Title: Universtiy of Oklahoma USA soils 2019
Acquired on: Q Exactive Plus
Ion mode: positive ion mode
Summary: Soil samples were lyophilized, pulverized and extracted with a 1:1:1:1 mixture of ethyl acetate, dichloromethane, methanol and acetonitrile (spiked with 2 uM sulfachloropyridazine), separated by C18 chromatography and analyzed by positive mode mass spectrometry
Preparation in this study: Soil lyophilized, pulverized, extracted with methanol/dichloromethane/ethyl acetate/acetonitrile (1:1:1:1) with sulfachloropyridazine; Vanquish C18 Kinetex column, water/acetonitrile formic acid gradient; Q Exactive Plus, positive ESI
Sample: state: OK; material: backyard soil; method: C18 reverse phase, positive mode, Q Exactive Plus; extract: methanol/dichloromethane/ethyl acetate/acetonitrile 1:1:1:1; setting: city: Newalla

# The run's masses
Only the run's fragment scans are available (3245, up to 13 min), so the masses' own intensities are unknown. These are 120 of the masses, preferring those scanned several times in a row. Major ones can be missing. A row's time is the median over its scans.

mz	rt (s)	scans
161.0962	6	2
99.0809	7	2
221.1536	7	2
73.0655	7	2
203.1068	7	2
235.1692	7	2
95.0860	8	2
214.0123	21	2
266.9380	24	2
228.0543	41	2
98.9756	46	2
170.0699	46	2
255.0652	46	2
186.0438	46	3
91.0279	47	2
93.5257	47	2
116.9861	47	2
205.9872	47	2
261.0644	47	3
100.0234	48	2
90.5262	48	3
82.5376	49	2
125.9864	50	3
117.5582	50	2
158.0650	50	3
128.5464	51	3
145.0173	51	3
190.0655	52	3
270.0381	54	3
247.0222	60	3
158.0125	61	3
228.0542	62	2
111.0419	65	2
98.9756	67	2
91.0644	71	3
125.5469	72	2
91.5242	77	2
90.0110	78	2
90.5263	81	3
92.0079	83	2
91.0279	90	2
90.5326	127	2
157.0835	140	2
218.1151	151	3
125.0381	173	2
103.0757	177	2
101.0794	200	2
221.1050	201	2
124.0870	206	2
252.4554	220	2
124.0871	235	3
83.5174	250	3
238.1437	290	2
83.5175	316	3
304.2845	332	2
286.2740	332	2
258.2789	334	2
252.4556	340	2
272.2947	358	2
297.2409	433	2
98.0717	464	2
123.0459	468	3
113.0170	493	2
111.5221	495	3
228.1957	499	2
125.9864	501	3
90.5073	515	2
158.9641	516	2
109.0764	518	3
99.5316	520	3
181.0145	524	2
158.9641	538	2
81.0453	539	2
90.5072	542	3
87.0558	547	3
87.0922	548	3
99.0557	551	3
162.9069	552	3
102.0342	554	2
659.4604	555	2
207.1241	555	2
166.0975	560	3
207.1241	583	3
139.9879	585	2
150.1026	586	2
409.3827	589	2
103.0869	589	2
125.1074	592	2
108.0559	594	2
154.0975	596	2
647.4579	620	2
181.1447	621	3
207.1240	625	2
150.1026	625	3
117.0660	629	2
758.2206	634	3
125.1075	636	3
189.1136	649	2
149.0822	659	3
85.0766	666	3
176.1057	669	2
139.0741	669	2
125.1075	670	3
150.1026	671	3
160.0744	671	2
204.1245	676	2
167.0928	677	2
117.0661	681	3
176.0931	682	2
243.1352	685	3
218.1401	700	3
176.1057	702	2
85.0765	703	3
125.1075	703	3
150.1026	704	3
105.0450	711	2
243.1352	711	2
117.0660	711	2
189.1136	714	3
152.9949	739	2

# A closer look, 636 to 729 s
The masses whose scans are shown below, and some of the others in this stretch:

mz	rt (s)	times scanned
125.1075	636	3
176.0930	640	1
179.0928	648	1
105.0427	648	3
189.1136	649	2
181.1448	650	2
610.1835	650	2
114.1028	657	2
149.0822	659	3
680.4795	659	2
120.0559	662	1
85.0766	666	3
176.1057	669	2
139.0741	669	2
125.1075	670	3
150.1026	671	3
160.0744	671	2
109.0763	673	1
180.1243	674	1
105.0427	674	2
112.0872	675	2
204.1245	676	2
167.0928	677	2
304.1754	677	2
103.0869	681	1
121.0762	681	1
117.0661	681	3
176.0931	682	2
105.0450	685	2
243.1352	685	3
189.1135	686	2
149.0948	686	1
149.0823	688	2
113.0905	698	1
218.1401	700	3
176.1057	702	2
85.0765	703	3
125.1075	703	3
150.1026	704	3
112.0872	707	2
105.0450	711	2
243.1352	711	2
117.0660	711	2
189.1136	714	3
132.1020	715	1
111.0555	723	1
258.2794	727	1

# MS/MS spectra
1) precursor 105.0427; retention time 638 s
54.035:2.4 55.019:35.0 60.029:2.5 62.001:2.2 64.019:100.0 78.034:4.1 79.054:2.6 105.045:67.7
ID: The ion is C6H5N2+.

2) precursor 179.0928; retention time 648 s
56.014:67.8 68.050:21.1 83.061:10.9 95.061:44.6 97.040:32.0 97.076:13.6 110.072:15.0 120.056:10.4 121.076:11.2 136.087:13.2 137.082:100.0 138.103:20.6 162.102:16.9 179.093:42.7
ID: The ion is C8H11N4O+.

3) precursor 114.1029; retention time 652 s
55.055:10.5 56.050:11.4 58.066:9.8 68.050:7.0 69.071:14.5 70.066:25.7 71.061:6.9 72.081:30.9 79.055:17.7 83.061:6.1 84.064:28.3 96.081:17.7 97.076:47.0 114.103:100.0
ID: The ion is C5H12N3+.

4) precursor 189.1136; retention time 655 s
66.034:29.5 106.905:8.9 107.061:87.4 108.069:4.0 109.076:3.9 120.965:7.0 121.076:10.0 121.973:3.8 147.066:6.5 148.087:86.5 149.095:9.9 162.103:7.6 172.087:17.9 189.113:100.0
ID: The ion is C10H13N4+.

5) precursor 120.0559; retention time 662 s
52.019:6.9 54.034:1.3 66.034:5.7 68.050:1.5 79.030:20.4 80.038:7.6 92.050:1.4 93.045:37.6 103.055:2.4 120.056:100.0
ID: The ion is C6H6N3+.

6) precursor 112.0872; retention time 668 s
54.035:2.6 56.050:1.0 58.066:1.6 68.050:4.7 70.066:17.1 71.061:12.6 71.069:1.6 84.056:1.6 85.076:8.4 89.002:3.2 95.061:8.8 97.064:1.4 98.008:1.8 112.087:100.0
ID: The ion is C5H10N3+.

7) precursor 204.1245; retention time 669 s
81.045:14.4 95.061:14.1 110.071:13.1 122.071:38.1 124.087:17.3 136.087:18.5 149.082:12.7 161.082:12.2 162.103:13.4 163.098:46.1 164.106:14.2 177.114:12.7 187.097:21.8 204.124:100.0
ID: The ion is C10H14N5+.

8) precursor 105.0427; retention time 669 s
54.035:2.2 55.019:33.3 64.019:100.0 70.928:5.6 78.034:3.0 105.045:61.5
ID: The ion is C6H5N2+.

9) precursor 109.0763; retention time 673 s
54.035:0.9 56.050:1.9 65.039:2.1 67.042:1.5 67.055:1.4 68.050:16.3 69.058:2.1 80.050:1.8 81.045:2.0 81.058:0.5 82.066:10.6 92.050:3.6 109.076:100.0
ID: The ion is C6H9N2+. Class: Organonitrogen compounds.

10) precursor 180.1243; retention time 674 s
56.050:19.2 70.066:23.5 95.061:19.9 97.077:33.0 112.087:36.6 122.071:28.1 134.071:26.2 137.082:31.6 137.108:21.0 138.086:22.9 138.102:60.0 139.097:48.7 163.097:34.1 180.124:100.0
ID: The ion is C8H14N5+.

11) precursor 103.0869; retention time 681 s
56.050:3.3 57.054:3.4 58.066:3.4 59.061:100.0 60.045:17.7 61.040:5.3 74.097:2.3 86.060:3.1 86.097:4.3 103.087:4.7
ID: Ion C4H11N2O+, likely [M+H]+ of C4H10N2O; structure open.
Candidates for C4H10N2O [M+H]+, with the chance of each:
0.09 2,5-dimethyl-1,3,4-oxadiazolidine, CC1NNC(C)O1
0.03 3,5-dimethyl-1,2,4-oxadiazolidine, CC1NOC(C)N1
0.88 none of these

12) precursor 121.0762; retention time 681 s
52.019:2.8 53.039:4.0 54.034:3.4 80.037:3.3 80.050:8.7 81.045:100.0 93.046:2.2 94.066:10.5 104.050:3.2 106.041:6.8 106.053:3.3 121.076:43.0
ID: The ion is C7H9N2+.

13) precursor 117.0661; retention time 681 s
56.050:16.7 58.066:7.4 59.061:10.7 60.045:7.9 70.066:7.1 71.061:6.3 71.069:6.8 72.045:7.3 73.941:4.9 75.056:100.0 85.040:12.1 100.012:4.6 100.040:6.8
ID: Ion C4H9N2O2+, likely [M+H]+ of C4H8N2O2; structure open.
Candidates for C4H8N2O2 [M+H]+, with the chance of each:
0.08 N-[(Z)-methoxyiminomethyl]acetamide, CON=CNC(C)=O
0.07 CC(=O)NNC(C)=O
0.05 methyl N'-acetylcarbamimidate, COC(N)=NC(C)=O
0.80 none of these

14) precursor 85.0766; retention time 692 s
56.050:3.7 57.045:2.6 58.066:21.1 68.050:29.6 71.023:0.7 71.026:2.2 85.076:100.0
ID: The ion is C4H9N2+.

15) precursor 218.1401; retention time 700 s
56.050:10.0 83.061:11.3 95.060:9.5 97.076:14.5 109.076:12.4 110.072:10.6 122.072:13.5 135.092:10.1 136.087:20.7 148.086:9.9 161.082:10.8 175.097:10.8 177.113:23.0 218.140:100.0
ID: The ion is C11H16N5+.

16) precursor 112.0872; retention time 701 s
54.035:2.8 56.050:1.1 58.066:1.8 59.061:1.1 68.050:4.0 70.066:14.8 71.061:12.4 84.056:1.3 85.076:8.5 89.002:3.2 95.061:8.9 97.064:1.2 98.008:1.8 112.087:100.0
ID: The ion is C5H10N3+.

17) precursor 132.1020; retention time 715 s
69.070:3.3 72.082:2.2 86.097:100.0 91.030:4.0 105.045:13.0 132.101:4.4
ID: Ion C6H14NO2+, likely [M+H]+ of C6H13NO2; structure open. Class: Carboxylic acids and derivatives.
Candidates for C6H13NO2 [M+H]+, with the chance of each:
0.25 Leucine, CC(C)CC(N)C(=O)O
0.15 Isoleucine, CCC(C)C(N)C(=O)O
0.60 none of these

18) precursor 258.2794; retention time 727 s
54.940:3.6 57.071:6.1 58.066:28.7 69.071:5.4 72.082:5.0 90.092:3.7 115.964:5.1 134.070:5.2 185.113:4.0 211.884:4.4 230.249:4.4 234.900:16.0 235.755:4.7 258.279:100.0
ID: The ion is C16H36NO+.

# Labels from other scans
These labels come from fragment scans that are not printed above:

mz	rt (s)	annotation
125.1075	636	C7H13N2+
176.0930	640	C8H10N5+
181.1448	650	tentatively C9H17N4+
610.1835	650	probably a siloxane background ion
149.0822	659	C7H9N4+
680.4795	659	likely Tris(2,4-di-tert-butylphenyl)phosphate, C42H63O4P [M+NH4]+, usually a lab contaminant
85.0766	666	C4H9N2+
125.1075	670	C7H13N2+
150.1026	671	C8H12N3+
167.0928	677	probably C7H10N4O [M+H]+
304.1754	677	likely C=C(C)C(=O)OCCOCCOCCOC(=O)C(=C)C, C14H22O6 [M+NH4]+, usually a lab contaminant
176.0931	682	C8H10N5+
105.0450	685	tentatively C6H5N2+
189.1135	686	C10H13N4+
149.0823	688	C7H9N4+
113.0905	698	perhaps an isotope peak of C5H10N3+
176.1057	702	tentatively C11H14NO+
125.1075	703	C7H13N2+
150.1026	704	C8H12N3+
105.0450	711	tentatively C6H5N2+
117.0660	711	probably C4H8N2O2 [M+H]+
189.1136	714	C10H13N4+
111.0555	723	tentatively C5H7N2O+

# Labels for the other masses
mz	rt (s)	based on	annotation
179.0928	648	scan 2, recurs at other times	C8H11N4O+ (perhaps background, or a peak's tail)
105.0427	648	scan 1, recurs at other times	C6H5N2+ (perhaps background, or a peak's tail)
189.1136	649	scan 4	C10H13N4+
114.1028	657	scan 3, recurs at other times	C5H12N3+ (perhaps background, or a peak's tail)
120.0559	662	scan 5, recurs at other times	C6H6N3+ (perhaps background, or a peak's tail)
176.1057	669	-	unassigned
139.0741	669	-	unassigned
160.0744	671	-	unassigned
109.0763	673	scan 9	C6H9N2+
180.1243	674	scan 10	C8H14N5+
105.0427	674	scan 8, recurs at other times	C6H5N2+ (perhaps background, or a peak's tail)
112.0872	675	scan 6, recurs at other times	C5H10N3+ (perhaps background, or a peak's tail)
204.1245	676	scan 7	C10H14N5+
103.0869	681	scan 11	probably C4H10N2O [M+H]+
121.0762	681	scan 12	C7H9N2+
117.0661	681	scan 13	probably C4H8N2O2 [M+H]+
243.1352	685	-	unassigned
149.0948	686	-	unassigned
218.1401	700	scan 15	C11H16N5+
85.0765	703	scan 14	C4H9N2+
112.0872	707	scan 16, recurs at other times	C5H10N3+ (perhaps background, or a peak's tail)
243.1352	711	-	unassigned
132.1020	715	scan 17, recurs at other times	probably C6H13NO2 [M+H]+ (perhaps background, or a peak's tail)
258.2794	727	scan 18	C16H36NO+